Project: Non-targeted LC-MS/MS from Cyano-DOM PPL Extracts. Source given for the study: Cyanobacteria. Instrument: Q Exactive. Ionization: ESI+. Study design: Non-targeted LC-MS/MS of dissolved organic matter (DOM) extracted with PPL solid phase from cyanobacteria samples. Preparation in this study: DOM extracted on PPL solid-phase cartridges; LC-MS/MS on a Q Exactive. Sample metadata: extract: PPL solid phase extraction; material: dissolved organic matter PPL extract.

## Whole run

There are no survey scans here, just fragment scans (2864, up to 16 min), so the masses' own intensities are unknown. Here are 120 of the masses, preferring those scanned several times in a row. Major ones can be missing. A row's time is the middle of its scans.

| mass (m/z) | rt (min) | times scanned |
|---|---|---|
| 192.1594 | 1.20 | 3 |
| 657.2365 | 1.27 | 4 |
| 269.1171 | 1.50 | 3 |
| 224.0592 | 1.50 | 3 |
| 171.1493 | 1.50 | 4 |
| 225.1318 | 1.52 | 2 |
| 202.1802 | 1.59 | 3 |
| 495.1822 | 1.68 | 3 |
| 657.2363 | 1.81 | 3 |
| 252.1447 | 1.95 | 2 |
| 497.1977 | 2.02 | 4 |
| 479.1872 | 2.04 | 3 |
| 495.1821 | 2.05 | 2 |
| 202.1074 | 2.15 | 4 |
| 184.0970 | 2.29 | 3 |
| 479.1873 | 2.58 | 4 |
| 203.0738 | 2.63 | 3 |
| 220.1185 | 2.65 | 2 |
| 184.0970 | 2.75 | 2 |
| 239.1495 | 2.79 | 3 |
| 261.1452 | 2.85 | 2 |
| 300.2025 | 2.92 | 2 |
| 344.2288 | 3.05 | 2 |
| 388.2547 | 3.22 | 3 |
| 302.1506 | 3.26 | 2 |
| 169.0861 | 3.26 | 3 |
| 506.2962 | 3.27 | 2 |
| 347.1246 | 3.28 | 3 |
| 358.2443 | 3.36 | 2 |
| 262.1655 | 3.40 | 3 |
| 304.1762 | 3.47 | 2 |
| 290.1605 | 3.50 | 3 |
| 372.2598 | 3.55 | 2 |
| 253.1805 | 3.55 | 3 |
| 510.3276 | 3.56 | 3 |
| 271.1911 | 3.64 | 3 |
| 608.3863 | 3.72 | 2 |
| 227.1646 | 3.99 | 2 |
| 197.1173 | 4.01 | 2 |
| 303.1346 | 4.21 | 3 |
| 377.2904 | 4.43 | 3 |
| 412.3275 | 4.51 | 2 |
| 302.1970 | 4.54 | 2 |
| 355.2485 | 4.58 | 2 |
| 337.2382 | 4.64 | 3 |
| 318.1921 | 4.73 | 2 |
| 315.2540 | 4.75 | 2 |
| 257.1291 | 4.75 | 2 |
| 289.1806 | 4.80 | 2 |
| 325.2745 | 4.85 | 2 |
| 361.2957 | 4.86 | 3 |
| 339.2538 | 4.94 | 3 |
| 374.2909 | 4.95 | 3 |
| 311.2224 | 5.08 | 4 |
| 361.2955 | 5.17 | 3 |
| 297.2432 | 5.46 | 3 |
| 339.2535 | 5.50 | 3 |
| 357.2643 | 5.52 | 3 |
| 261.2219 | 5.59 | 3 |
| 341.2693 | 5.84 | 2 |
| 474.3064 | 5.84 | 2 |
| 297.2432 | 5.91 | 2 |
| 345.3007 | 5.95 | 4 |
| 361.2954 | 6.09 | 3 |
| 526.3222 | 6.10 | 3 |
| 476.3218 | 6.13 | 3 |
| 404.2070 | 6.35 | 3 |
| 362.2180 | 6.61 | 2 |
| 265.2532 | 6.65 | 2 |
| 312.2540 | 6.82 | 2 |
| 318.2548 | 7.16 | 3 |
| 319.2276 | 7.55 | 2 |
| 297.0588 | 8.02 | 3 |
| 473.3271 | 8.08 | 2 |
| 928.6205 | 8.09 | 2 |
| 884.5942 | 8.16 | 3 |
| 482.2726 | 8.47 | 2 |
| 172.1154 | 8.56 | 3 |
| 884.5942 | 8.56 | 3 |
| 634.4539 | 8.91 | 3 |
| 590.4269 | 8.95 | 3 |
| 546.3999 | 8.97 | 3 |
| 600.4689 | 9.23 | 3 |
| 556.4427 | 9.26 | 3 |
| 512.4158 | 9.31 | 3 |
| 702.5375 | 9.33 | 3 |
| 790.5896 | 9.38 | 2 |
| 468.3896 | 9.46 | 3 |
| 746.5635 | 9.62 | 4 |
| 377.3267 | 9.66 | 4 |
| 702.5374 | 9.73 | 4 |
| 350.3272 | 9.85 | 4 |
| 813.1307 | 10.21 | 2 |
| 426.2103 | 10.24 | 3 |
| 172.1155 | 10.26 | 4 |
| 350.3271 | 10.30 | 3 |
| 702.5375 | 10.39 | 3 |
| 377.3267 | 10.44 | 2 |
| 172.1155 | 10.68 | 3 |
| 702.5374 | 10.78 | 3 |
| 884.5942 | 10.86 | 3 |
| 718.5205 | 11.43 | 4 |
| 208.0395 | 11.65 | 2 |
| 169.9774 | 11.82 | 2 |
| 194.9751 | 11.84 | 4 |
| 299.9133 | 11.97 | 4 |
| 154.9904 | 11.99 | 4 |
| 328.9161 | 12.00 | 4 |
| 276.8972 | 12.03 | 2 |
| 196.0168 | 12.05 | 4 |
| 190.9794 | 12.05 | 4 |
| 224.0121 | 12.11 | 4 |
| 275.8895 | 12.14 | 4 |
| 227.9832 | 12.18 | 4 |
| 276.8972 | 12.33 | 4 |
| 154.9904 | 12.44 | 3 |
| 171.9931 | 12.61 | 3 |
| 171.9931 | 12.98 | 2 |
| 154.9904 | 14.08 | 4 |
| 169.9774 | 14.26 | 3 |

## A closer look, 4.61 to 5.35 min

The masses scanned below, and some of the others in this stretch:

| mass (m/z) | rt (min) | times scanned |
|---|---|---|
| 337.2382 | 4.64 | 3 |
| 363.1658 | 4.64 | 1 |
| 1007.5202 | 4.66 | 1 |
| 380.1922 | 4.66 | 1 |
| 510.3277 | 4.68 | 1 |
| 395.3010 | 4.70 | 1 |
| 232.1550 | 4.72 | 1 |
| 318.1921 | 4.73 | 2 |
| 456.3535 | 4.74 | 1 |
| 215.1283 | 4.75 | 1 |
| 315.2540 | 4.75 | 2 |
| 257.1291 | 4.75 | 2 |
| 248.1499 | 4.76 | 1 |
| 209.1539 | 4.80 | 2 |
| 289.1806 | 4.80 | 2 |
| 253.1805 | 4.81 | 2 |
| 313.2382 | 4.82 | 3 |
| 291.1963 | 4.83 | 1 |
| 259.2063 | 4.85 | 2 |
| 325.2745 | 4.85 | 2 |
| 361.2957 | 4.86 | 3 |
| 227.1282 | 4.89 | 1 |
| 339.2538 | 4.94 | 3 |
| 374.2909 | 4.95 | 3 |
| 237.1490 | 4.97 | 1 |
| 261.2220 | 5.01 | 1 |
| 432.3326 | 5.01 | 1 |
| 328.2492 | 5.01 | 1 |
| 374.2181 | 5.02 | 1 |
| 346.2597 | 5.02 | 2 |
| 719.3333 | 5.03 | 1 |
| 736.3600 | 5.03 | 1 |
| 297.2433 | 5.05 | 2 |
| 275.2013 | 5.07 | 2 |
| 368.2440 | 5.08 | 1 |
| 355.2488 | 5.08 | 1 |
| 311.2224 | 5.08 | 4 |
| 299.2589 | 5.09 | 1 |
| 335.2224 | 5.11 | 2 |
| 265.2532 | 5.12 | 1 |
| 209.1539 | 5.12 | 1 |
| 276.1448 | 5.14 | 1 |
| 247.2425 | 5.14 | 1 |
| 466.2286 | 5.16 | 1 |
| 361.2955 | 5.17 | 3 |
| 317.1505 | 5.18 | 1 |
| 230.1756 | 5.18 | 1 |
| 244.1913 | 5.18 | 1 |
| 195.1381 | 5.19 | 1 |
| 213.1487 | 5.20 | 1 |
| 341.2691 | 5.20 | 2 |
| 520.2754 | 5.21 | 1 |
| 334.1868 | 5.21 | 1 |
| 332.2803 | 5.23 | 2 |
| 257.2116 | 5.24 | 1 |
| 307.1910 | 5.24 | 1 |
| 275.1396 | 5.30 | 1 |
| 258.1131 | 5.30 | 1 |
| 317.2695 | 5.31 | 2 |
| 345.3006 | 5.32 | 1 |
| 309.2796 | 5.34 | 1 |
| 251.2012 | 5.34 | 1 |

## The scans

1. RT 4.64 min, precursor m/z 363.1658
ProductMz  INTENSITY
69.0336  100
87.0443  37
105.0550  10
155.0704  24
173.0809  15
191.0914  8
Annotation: Composition C16H27O9+; not identified further. Class: Carboxylic acids and derivatives.
Annotated peaks: 69.0336 C4H5O+; 87.0443 C4H7O2+; 105.0550 C4H9O3+; 155.0704 C8H11O3+; 173.0809 C8H13O4+; 191.0914 C8H15O5+

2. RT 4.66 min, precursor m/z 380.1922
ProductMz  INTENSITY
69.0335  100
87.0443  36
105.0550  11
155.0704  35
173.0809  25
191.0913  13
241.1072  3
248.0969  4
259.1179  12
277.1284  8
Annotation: [M+NH4]+ of C16H26O9, probably CC(O)CC(=O)OC(C)CC(=O)OC(C)CC(=O)OC(C)CC(=O)O. Class: Carboxylic acids and derivatives.
Annotated peaks: 69.0335 C4H5O+; 87.0443 C4H7O2+; 105.0550 C4H9O3+; 155.0704 C8H11O3+; 173.0809 C8H13O4+; 191.0913 C8H15O5+; 259.1179 C12H19O6+; 277.1284 C12H21O7+
Structure candidates for C16H26O9 [M+NH4]+, most likely first: CC(O)CC(=O)OC(C)CC(=O)OC(C)CC(=O)OC(C)CC(=O)O 0.78; something else 0.22

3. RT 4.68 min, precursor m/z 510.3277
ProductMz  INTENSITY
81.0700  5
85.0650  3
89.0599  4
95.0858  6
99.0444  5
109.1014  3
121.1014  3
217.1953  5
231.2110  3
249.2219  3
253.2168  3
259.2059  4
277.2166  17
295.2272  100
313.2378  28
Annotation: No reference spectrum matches. Formula candidates: C28H48NO5S+, score 0.12. Small ions: 99.0444 C5H7O2+, 95.0858 C7H11+.

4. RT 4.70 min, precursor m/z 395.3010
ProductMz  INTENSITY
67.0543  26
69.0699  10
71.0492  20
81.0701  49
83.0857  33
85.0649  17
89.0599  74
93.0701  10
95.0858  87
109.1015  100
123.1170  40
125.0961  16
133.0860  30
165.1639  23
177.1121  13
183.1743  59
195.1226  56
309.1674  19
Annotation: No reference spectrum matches. Formula candidates: C20H43O7+, score 0.74. Top candidate: [M+H]+ of C20H42O7. If C20H43O7+: fragment formulas: 195.1226 C8H19O5+, 183.1743 C12H23O+, 177.1121 C8H17O4+, 165.1639 C12H21+, 133.0860 C6H13O3+, 125.0961 C8H13O+, 123.1170 C9H15+, 109.1015 C8H13+, 95.0858 C7H11+, 93.0701 C7H9+, 89.0599 C4H9O2+, 85.0649 C5H9O+, 83.0857 C6H11+, 81.0701 C6H9+, 71.0492 C4H7O+, 69.0699 C5H9+, 67.0543 C5H7+.

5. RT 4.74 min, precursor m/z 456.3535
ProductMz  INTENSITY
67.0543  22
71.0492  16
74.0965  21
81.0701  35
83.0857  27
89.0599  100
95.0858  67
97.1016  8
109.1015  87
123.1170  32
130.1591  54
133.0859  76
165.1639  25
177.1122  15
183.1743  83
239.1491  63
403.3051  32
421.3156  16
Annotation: Best ion formula, uncertain: C22H50NO8+. The call may need more than this one scan.
Annotated peaks: 67.0543 C5H7+; 71.0492 C4H7O+; 81.0701 C6H9+; 83.0857 C6H11+; 89.0599 C4H9O2+; 95.0858 C7H11+; 97.1016 C7H13+; 109.1015 C8H13+; 123.1170 C9H15+; 133.0859 C6H13O3+; 165.1639 C12H21+; 177.1122 C8H17O4+; 183.1743 C12H23O+; 239.1491 C10H23O6+; 403.3051 C22H43O6+; 421.3156 C22H45O7+

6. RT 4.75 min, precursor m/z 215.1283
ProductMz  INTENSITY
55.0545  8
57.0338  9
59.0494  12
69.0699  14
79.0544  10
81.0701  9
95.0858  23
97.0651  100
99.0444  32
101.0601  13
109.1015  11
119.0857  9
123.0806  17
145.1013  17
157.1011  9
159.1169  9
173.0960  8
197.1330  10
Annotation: Composition C11H19O4+; not identified further.
Annotated peaks: 55.0545 C4H7+; 57.0338 C3H5O+; 59.0494 C3H7O+; 69.0699 C5H9+; 79.0544 C6H7+; 81.0701 C6H9+; 95.0858 C7H11+; 97.0651 C6H9O+; 99.0444 C5H7O2+; 101.0601 C5H9O2+; 109.1015 C8H13+; 119.0857 C9H11+; 123.0806 C8H11O+

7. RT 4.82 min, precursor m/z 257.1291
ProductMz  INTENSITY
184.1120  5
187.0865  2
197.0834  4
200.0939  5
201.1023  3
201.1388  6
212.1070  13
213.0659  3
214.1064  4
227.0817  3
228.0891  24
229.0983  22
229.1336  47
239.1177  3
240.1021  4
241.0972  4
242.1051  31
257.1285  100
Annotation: Composition C15H17N2O2+; not identified further.
Annotated peaks: 184.1120 C13H14N+; 187.0865 C11H11N2O+; 200.0939 C12H12N2O+•; 201.1023 C12H13N2O+; 201.1388 C13H17N2+; 212.1070 C14H14NO+; 213.0659 C12H9N2O2+; 227.0817 C13H11N2O2+; 228.0891 C13H12N2O2+•; 229.0983 C13H13N2O2+; 229.1336 C14H17N2O+; 239.1177 C15H15N2O+; 240.1021 C15H14NO2+; 241.0972 C14H13N2O2+; 242.1051 C14H14N2O2+•; 257.1285 C15H17N2O2+ precursor

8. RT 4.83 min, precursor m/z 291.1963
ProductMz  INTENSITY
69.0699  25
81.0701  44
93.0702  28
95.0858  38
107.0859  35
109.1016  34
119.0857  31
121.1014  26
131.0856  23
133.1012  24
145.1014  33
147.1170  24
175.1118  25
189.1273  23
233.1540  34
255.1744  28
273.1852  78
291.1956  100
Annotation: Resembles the [M+H]+ spectrum of Medrysone (CC(=O)C1CCC2C3CC(C)C4=CC(=O)CCC4(C)C3C(O)CC12C, m/z 345.2424); the precursor differs by -C4H6. (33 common, 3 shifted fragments) Ion C18H27O3+, neutral C18H26O3. Treat the relationship as a lead only.
Annotated peaks: 69.0699 C5H9+; 81.0701 C6H9+; 93.0702 C7H9+; 95.0858 C7H11+; 107.0859 C8H11+; 109.1016 C8H13+; 119.0857 C9H11+; 121.1014 C9H13+; 131.0856 C10H11+; 133.1012 C10H13+; 145.1014 C11H13+; 147.1170 C11H15+; 175.1118 C12H15O+; 189.1273 C13H17O+; 255.1744 C18H23O+; 273.1852 C18H25O2+; 291.1956 C18H27O3+ precursor

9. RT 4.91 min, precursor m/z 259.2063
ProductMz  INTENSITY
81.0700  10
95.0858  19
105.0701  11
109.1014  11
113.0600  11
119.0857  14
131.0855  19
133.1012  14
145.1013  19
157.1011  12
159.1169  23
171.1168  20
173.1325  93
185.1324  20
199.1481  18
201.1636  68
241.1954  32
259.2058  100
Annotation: Composition C18H27O+; not identified further.
Annotated peaks: 81.0700 C6H9+; 95.0858 C7H11+; 105.0701 C8H9+; 109.1014 C8H13+; 119.0857 C9H11+; 131.0855 C10H11+; 133.1012 C10H13+; 145.1013 C11H13+; 157.1011 C12H13+; 159.1169 C12H15+; 171.1168 C13H15+; 173.1325 C13H17+; 185.1324 C14H17+; 199.1481 C15H19+; 201.1636 C15H21+; 241.1954 C18H25+; 259.2058 C18H27O+ precursor

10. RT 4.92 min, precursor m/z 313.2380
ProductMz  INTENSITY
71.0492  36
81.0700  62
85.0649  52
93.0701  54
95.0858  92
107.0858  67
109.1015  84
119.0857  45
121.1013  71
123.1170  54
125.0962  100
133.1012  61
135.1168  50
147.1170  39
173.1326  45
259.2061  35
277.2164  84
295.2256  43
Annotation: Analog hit: FA 18:2;O3 | [M+H-H2O]+ | delta +2.0157 | +H2. (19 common, 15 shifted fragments) Ion formula C18H33O4+. The link is tentative.
Annotated peaks: 81.0700 C6H9+; 85.0649 C5H9O+; 93.0701 C7H9+; 95.0858 C7H11+; 107.0858 C8H11+; 109.1015 C8H13+; 119.0857 C9H11+; 121.1013 C9H13+; 123.1170 C9H15+; 125.0962 C8H13O+; 133.1012 C10H13+; 135.1168 C10H15+; 147.1170 C11H15+; 259.2061 C18H27O+; 277.2164 C18H29O2+

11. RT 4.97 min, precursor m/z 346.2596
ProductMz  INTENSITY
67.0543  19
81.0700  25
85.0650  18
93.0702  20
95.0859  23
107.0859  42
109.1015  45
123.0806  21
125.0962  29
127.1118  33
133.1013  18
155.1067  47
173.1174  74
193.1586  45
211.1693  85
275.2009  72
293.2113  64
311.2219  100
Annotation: Best ion formula, uncertain: C18H36NO5+.
Annotated peaks: 67.0543 C5H7+; 81.0700 C6H9+; 85.0650 C5H9O+; 93.0702 C7H9+; 95.0859 C7H11+; 107.0859 C8H11+; 109.1015 C8H13+; 123.0806 C8H11O+; 125.0962 C8H13O+; 127.1118 C8H15O+; 133.1013 C10H13+; 155.1067 C9H15O2+; 173.1174 C9H17O3+; 211.1693 C13H23O2+; 275.2009 C18H27O2+; 293.2113 C18H29O3+; 311.2219 C18H31O4+

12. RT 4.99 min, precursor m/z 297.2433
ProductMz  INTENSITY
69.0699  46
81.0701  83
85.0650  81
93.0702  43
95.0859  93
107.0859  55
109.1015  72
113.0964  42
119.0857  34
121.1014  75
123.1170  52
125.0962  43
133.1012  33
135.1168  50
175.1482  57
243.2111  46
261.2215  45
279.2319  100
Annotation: A weak lead: FA 18:2;O, C18H32O3, [M+H]+.
Annotated peaks: 69.0699 C5H9+; 81.0701 C6H9+; 85.0650 C5H9O+; 93.0702 C7H9+; 95.0859 C7H11+; 107.0859 C8H11+; 109.1015 C8H13+; 113.0964 C7H13O+; 119.0857 C9H11+; 121.1014 C9H13+; 123.1170 C9H15+; 125.0962 C8H13O+; 133.1012 C10H13+; 135.1168 C10H15+; 243.2111 C18H27+; 261.2215 C18H29O+; 279.2319 C18H31O2+

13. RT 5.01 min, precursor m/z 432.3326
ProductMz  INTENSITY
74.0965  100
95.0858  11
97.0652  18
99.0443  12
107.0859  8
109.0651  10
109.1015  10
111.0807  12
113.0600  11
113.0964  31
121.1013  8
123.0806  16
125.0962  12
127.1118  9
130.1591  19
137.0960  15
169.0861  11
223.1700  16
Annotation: Composition C23H46NO6+; not identified further.
Annotated peaks: 95.0858 C7H11+; 97.0652 C6H9O+; 99.0443 C5H7O2+; 107.0859 C8H11+; 109.0651 C7H9O+; 109.1015 C8H13+; 111.0807 C7H11O+; 113.0600 C6H9O2+; 113.0964 C7H13O+; 121.1013 C9H13+; 123.0806 C8H11O+; 125.0962 C8H13O+; 127.1118 C8H15O+; 137.0960 C9H13O+; 169.0861 C9H13O3+; 223.1700 C14H23O2+

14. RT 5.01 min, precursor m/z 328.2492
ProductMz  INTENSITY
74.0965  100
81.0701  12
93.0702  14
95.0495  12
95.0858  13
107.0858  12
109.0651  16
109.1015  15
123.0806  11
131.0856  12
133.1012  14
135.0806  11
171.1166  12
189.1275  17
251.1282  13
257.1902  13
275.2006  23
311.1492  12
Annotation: Composition C18H34NO4+; not identified further.
Annotated peaks: 81.0701 C6H9+; 93.0702 C7H9+; 95.0495 C6H7O+; 95.0858 C7H11+; 107.0858 C8H11+; 109.0651 C7H9O+; 109.1015 C8H13+; 123.0806 C8H11O+; 131.0856 C10H11+; 133.1012 C10H13+; 135.0806 C9H11O+; 171.1166 C13H15+; 257.1902 C18H25O+; 275.2006 C18H27O2+

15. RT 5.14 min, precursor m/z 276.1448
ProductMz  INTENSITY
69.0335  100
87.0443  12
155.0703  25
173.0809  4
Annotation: C12H22NO6+; most likely C12H18O6 as [M+NH4]+. No structure assigned.
Annotated peaks: 69.0335 C4H5O+; 87.0443 C4H7O2+; 155.0703 C8H11O3+; 173.0809 C8H13O4+
Structure candidates for C12H18O6 [M+NH4]+, most likely first: 3,8,12-trimethyl-1,5,9-trioxacyclododecane-2,6,10-trione, CC1CC(=O)OCC(C)C(=O)OC(C)CC(=O)O1 0.10; C=C(C)C(=O)OCC(O)C(O)COC(=O)C(=C)C 0.08; 4,8,12-trimethyl-1,5,9-trioxacyclododecane-2,6,10-trione, CC1CC(=O)OC(C)CC(=O)OC(C)CC(=O)O1 0.08; CC=CC(=O)OCC(O)C(O)COC(=O)C=CC 0.07; 3-[3-[(Z)-but-2-enoyl]oxybutanoyloxy]butanoic acid, CC=CC(=O)OC(C)CC(=O)OC(C)CC(=O)O 0.05; something else 0.62

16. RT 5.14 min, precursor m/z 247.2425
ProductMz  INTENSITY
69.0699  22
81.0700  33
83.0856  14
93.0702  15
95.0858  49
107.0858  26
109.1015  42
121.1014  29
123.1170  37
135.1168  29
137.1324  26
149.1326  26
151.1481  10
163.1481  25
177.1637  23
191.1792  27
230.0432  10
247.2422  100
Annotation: Composition C18H31+; not identified further.
Annotated peaks: 69.0699 C5H9+; 81.0700 C6H9+; 83.0856 C6H11+; 93.0702 C7H9+; 95.0858 C7H11+; 107.0858 C8H11+; 109.1015 C8H13+; 121.1014 C9H13+; 123.1170 C9H15+; 135.1168 C10H15+; 137.1324 C10H17+; 149.1326 C11H17+; 151.1481 C11H19+; 163.1481 C12H19+; 177.1637 C13H21+; 191.1792 C14H23+; 247.2422 C18H31+ precursor

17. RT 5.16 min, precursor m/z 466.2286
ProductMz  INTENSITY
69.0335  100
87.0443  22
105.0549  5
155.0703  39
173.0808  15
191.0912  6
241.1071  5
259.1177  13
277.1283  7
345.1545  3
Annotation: Tentatively CC(O)CC(=O)OC(C)CC(=O)OC(C)CC(=O)OC(C)CC(=O)OC(C)CC(=O)O (C20H32O11, [M+NH4]+). Class: Carboxylic acids and derivatives.
Annotated peaks: 69.0335 C4H5O+; 87.0443 C4H7O2+; 105.0549 C4H9O3+; 155.0703 C8H11O3+; 173.0808 C8H13O4+; 191.0912 C8H15O5+; 241.1071 C12H17O5+; 259.1177 C12H19O6+; 277.1283 C12H21O7+
Structure candidates for C20H32O11 [M+NH4]+, most likely first: CC(O)CC(=O)OC(C)CC(=O)OC(C)CC(=O)OC(C)CC(=O)OC(C)CC(=O)O 0.68; something else 0.32

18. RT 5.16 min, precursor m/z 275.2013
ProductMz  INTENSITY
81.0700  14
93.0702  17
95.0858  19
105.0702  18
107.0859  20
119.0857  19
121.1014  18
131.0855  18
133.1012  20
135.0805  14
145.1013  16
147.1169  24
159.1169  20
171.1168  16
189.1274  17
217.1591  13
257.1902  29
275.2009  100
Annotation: Composition C18H27O2+; not identified further.
Annotated peaks: 81.0700 C6H9+; 93.0702 C7H9+; 95.0858 C7H11+; 105.0702 C8H9+; 107.0859 C8H11+; 119.0857 C9H11+; 121.1014 C9H13+; 131.0855 C10H11+; 133.1012 C10H13+; 135.0805 C9H11O+; 145.1013 C11H13+; 147.1169 C11H15+; 159.1169 C12H15+; 171.1168 C13H15+; 189.1274 C13H17O+; 217.1591 C15H21O+; 257.1902 C18H25O+; 275.2009 C18H27O2+ precursor

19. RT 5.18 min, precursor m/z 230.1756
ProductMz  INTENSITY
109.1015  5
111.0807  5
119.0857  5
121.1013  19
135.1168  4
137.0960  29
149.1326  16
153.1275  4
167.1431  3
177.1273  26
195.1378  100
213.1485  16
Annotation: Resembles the [M+NH4]+ spectrum of 2-((1S)-1-Hydroxypentyl)-4-methoxy-2,3-dihydropyran-6-one (CCCCC(O)C1CC(OC)=CC(=O)O1, m/z 232.1543); the precursor differs by +CH2 -O. (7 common, 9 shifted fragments) That gives C12H20O3 ([M+NH4]+). The formula is firmer than the structure.
Annotated peaks: 109.1015 C8H13+; 111.0807 C7H11O+; 119.0857 C9H11+; 121.1013 C9H13+; 135.1168 C10H15+; 137.0960 C9H13O+; 149.1326 C11H17+; 153.1275 C10H17O+; 167.1431 C11H19O+; 177.1273 C12H17O+; 195.1378 C12H19O2+; 213.1485 C12H21O3+

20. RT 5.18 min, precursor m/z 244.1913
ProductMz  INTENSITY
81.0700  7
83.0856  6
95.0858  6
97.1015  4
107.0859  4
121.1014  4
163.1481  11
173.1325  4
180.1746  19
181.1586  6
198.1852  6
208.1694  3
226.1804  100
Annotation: C13H26NO3+; most likely C13H25NO3 as [M+H]+. No structure assigned. Class: Fatty Acyls.
Annotated peaks: 81.0700 C6H9+; 83.0856 C6H11+; 95.0858 C7H11+; 97.1015 C7H13+; 107.0859 C8H11+; 163.1481 C12H19+; 180.1746 C12H22N+; 181.1586 C12H21O+; 198.1852 C12H24NO+; 226.1804 C13H24NO2+
Structure candidates for C13H25NO3 [M+H]+, most likely first: 13-amino-13-oxotridecanoic acid, NC(=O)CCCCCCCCCCCC(=O)O (in silico) 0.21; something else 0.79

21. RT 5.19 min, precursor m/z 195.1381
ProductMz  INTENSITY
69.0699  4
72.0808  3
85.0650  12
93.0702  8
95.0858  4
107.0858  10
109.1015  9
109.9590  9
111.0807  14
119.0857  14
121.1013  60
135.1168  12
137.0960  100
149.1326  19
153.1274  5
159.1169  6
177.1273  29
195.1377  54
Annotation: Elutes with scan 19, and together they fit one molecule, C12H20O3, as [M+NH4]+ there and [M+H-H2O]+ here. The ion is then C12H19O2+.
Annotated peaks: 85.0650 C5H9O+; 93.0702 C7H9+; 95.0858 C7H11+; 107.0858 C8H11+; 109.1015 C8H13+; 111.0807 C7H11O+; 119.0857 C9H11+; 121.1013 C9H13+; 135.1168 C10H15+; 137.0960 C9H13O+; 149.1326 C11H17+; 153.1274 C10H17O+; 159.1169 C12H15+; 177.1273 C12H17O+; 195.1377 C12H19O2+ precursor

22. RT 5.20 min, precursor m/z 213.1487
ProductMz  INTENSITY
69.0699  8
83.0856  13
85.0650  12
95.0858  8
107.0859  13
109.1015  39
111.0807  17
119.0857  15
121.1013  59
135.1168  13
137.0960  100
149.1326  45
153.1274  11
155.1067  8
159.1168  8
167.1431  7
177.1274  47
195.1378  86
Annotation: Elutes with scan 19, and together they fit one molecule, C12H20O3, as [M+NH4]+ there and [M+H]+ here. So this ion is probably C12H21O3+.
Annotated peaks: 69.0699 C5H9+; 83.0856 C6H11+; 85.0650 C5H9O+; 95.0858 C7H11+; 107.0859 C8H11+; 109.1015 C8H13+; 111.0807 C7H11O+; 119.0857 C9H11+; 135.1168 C10H15+; 137.0960 C9H13O+; 153.1274 C10H17O+; 155.1067 C9H15O2+; 177.1274 C12H17O+; 195.1378 C12H19O2+

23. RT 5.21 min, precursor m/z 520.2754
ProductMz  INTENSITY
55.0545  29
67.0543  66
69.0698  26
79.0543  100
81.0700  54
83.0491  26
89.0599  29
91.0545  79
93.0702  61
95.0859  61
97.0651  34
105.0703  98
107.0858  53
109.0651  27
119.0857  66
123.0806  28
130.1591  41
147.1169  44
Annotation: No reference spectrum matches. Formula candidates: C24H42NO11+, score 0.59. If C24H42NO11+: peaks explained: 147.1169 C11H15+, 123.0806 C8H11O+, 119.0857 C9H11+, 109.0651 C7H9O+, 107.0858 C8H11+, 105.0703 C8H9+, 97.0651 C6H9O+, 95.0859 C7H11+, 93.0702 C7H9+, 91.0545 C7H7+, 89.0599 C4H9O2+, 83.0491 C5H7O+, 81.0700 C6H9+, 79.0543 C6H7+, 69.0698 C5H9+, 67.0543 C5H7+, 55.0545 C4H7+.

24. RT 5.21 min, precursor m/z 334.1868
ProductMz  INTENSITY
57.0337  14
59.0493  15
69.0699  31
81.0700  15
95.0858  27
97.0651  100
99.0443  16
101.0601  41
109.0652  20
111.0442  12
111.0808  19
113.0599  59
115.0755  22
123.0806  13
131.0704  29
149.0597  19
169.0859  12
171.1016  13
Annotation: Composition C15H28NO7+; not identified further.
Annotated peaks: 57.0337 C3H5O+; 59.0493 C3H7O+; 69.0699 C5H9+; 81.0700 C6H9+; 95.0858 C7H11+; 97.0651 C6H9O+; 99.0443 C5H7O2+; 101.0601 C5H9O2+; 109.0652 C7H9O+; 111.0442 C6H7O2+; 111.0808 C7H11O+; 113.0599 C6H9O2+; 115.0755 C6H11O2+; 123.0806 C8H11O+; 131.0704 C6H11O3+; 149.0597 C9H9O2+; 169.0859 C9H13O3+; 171.1016 C9H15O3+

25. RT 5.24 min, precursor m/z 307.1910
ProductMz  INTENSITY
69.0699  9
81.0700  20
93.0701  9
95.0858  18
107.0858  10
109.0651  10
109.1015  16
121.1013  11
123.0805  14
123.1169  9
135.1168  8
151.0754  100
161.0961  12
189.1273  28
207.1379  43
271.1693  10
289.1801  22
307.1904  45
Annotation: Composition C18H27O4+; not identified further.
Annotated peaks: 69.0699 C5H9+; 81.0700 C6H9+; 93.0701 C7H9+; 95.0858 C7H11+; 107.0858 C8H11+; 109.0651 C7H9O+; 109.1015 C8H13+; 121.1013 C9H13+; 123.0805 C8H11O+; 123.1169 C9H15+; 135.1168 C10H15+; 151.0754 C9H11O2+; 161.0961 C11H13O+; 189.1273 C13H17O+; 207.1379 C13H19O2+; 271.1693 C18H23O2+; 289.1801 C18H25O3+; 307.1904 C18H27O4+ precursor

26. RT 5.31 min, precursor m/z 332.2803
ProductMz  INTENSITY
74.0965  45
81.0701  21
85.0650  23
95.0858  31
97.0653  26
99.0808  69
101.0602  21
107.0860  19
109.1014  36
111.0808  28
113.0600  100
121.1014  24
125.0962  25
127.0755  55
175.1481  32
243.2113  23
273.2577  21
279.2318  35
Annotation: Best ion formula, uncertain: C18H38NO4+.
Annotated peaks: 81.0701 C6H9+; 85.0650 C5H9O+; 95.0858 C7H11+; 97.0653 C6H9O+; 99.0808 C6H11O+; 101.0602 C5H9O2+; 107.0860 C8H11+; 109.1014 C8H13+; 111.0808 C7H11O+; 113.0600 C6H9O2+; 121.1014 C9H13+; 125.0962 C8H13O+; 127.0755 C7H11O2+; 175.1481 C13H19+; 243.2113 C18H27+; 279.2318 C18H31O2+

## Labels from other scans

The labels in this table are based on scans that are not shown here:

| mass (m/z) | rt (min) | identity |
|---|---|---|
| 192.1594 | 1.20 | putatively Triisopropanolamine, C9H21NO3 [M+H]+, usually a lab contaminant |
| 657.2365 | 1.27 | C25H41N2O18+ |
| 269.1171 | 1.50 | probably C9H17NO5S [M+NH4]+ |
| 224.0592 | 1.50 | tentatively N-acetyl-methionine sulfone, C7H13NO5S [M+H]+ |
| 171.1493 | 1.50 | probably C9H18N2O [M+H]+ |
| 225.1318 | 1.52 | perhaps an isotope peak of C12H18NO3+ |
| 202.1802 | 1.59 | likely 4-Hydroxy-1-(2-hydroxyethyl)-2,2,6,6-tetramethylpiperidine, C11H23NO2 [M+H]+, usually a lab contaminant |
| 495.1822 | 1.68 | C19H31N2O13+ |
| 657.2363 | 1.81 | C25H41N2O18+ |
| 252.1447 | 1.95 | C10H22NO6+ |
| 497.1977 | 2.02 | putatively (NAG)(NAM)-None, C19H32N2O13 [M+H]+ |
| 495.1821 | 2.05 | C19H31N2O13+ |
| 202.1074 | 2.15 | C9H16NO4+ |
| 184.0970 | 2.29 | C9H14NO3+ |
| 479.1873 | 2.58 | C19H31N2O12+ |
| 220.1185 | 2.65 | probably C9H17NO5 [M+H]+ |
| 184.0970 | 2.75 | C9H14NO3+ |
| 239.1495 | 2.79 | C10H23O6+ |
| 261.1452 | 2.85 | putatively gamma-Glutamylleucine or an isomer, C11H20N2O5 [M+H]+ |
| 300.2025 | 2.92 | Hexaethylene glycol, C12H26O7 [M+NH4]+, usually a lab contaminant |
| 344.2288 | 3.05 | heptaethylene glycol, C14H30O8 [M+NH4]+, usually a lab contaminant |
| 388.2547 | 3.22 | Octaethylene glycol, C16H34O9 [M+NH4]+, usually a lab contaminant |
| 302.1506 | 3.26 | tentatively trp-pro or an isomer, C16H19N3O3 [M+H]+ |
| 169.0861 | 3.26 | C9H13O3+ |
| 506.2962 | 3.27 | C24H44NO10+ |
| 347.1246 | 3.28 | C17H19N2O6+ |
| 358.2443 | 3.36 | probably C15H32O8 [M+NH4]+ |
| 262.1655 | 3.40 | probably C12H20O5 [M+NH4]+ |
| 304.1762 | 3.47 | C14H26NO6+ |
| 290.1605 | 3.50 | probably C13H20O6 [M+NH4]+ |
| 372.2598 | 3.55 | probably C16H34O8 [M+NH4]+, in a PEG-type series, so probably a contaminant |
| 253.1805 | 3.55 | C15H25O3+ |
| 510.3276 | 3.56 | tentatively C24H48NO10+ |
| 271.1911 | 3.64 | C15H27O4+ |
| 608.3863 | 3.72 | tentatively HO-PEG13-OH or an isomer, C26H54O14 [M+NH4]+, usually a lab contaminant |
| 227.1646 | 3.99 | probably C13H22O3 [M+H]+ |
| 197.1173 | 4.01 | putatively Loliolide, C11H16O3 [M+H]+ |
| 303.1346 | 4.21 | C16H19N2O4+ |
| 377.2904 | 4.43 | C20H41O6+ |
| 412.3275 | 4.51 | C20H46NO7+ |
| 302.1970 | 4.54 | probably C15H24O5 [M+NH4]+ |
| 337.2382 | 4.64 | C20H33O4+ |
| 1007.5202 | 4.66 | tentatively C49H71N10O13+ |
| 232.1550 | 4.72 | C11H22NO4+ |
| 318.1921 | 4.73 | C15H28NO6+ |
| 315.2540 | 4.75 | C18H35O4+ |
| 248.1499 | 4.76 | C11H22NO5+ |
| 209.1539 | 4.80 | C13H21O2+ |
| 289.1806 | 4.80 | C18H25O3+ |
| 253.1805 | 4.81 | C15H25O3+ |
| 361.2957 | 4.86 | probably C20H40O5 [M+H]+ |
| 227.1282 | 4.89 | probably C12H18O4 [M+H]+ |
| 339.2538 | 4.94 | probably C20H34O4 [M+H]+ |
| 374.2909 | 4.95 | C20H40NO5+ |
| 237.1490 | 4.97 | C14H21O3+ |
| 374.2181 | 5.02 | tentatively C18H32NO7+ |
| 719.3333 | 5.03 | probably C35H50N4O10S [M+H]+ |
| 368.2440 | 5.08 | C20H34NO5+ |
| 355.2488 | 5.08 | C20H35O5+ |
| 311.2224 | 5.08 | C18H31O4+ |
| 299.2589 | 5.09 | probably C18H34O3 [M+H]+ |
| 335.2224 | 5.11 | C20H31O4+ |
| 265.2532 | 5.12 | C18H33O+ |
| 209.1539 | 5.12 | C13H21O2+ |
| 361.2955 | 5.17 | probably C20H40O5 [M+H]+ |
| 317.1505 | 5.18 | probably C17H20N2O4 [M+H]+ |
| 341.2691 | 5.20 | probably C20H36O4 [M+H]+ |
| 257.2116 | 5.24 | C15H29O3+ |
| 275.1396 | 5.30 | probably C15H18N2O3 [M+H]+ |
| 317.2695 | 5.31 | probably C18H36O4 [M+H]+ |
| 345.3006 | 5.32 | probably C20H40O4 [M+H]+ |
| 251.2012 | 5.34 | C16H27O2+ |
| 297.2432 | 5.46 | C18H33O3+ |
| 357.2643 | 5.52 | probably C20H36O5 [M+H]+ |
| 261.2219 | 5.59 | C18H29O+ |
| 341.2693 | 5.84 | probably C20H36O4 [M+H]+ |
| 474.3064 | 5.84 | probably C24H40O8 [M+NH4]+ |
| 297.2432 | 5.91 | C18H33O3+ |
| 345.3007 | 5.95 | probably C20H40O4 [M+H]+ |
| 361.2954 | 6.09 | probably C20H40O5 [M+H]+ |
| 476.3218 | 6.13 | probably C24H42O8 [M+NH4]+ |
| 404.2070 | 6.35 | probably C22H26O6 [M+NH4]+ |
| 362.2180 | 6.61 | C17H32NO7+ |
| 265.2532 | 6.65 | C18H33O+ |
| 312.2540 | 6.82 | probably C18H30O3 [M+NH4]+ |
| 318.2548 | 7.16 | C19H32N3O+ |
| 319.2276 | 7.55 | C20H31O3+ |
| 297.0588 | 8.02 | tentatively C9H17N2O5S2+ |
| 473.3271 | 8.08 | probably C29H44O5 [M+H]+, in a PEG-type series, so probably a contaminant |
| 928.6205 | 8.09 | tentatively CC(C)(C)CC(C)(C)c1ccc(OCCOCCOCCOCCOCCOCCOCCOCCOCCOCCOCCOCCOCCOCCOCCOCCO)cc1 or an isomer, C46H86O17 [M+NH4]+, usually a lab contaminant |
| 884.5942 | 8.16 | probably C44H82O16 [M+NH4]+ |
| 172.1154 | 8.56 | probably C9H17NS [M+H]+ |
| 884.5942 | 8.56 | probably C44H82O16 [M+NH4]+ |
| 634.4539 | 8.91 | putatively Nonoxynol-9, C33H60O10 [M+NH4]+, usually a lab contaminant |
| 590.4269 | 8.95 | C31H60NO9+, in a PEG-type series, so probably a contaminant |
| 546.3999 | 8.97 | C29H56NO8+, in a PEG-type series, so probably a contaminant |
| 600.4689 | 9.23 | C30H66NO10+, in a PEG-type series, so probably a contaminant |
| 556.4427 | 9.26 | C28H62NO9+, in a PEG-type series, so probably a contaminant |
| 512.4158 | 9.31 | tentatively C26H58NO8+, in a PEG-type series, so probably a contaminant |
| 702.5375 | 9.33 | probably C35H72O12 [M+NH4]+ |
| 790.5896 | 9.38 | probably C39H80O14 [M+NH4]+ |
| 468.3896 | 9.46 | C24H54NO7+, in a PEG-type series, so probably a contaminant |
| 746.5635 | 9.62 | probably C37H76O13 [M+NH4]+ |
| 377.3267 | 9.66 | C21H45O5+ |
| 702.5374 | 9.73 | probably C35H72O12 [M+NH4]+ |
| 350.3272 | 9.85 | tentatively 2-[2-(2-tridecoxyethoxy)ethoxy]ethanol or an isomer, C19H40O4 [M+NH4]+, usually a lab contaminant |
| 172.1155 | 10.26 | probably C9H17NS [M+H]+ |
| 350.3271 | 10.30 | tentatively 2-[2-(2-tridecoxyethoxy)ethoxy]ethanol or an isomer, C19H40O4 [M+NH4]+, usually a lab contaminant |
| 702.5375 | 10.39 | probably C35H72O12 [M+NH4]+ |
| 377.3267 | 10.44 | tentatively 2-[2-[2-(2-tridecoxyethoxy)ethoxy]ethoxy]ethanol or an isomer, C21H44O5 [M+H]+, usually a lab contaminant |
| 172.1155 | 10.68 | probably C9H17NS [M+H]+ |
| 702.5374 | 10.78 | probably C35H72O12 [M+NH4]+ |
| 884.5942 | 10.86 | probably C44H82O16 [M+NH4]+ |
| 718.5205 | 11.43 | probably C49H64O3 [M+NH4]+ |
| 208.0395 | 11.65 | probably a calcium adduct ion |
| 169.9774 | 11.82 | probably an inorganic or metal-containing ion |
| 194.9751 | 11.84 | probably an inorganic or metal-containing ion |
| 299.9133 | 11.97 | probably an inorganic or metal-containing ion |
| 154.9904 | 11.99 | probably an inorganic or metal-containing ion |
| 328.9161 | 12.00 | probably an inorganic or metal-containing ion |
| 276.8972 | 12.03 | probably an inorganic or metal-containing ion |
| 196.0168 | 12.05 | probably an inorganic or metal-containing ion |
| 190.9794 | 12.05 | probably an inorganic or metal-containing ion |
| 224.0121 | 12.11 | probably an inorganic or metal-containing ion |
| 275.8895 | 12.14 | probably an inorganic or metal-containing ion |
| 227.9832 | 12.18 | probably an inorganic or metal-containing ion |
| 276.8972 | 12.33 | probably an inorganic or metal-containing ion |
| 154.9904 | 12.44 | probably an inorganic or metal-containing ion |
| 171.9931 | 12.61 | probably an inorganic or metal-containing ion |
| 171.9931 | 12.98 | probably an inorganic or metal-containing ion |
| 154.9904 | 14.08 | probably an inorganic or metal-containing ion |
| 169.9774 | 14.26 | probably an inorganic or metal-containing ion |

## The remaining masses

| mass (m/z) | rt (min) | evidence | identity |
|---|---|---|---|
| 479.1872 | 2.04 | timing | probably [M+H-H2O]+ of the molecule that gives 497.1977 (putatively (NAG)(NAM)-None) |
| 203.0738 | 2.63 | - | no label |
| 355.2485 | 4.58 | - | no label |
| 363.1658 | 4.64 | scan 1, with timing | probably [M+H]+ of the molecule that gives 380.1922 (C16H26O9) |
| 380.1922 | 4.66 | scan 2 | likely CC(O)CC(=O)OC(C)CC(=O)OC(C)CC(=O)OC(C)CC(=O)O, C16H26O9 [M+NH4]+ |
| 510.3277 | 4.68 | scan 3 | no label |
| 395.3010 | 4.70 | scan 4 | no label |
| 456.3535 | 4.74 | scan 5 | tentatively C22H50NO8+ |
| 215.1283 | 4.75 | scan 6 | C11H19O4+ |
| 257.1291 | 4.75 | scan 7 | C15H17N2O2+ |
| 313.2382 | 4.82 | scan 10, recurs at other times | C18H33O4+ (perhaps background, or a peak's tail) |
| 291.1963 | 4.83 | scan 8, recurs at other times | probably C18H26O3 [M+H]+ (perhaps background, or a peak's tail) |
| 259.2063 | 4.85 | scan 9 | C18H27O+ |
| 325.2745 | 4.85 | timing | probably [M+H-2H2O]+ of the molecule that gives 361.2957 (C20H40O5) |
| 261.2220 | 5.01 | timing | probably [M+H-2H2O]+ of the molecule that gives 297.2433 (tentatively FA 18:2;O) |
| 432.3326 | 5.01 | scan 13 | C23H46NO6+ |
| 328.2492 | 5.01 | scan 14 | C18H34NO4+ |
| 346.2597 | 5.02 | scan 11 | tentatively C18H36NO5+ |
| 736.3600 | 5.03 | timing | probably [M+NH4]+ of the molecule that gives 719.3333 (C35H50N4O10S) |
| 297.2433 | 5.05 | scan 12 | tentatively FA 18:2;O, C18H32O3 [M+H]+ |
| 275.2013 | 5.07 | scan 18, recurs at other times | C18H27O2+ (perhaps background, or a peak's tail) |
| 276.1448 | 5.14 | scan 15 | probably C12H18O6 [M+NH4]+ |
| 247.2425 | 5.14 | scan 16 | C18H31+ |
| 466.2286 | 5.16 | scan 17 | tentatively CC(O)CC(=O)OC(C)CC(=O)OC(C)CC(=O)OC(C)CC(=O)OC(C)CC(=O)O, C20H32O11 [M+NH4]+ |
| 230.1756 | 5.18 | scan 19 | probably C12H20O3 [M+NH4]+ |
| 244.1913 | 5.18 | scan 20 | probably C13H25NO3 [M+H]+ |
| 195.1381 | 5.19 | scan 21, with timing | probably [M+H-H2O]+ of the molecule that gives 230.1756 (C12H20O3) |
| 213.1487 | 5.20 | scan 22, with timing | probably [M+H]+ of the molecule that gives 230.1756 (C12H20O3) |
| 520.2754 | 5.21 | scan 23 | no label |
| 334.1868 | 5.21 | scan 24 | C15H28NO7+ |
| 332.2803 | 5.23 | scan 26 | tentatively C18H38NO4+ |
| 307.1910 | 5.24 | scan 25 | C18H27O4+ |
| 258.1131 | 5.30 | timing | probably [M+H-NH3]+ of the molecule that gives 275.1396 (C15H18N2O3) |
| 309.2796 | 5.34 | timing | probably [M+H-2H2O]+ of the molecule that gives 345.3006 (C20H40O4) |
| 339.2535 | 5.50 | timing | probably [M+H-H2O]+ of the molecule that gives 357.2643 (C20H36O5) |
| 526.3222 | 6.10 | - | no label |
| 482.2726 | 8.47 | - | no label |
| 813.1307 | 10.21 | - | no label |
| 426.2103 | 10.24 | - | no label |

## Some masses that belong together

- At 2.02 min, 2 masses probably come from one molecule, putatively (NAG)(NAM)-None (C19H32N2O13): 497.1977 [M+H]+ and 479.1872 [M+H-H2O]+.
- At 4.66 min, 2 masses probably come from one molecule, likely CC(O)CC(=O)OC(C)CC(=O)OC(C)CC(=O)OC(C)CC(=O)O (C16H26O9): 380.1922 [M+NH4]+ and 363.1658 [M+H]+.
- At 4.86 min, 2 masses probably come from one molecule, C20H40O5: 361.2957 [M+H]+ and 325.2745 [M+H-2H2O]+.
- At 5.03 min, 2 masses probably come from one molecule, C35H50N4O10S: 719.3333 [M+H]+ and 736.3600 [M+NH4]+.
- At 5.05 min, 2 masses probably come from one molecule, tentatively FA 18:2;O (C18H32O3): 297.2433 [M+H]+ and 261.2220 [M+H-2H2O]+.
- At 5.18 min, 3 masses probably come from one molecule, C12H20O3: 230.1756 [M+NH4]+, 213.1487 [M+H]+ and 195.1381 [M+H-H2O]+.
- At 5.30 min, 2 masses probably come from one molecule, C15H18N2O3: 275.1396 [M+H]+ and 258.1131 [M+H-NH3]+.
- At 5.32 min, 2 masses probably come from one molecule, C20H40O4: 345.3006 [M+H]+ and 309.2796 [M+H-2H2O]+.
- At 5.52 min, 2 masses probably come from one molecule, C20H36O5: 357.2643 [M+H]+ and 339.2535 [M+H-H2O]+.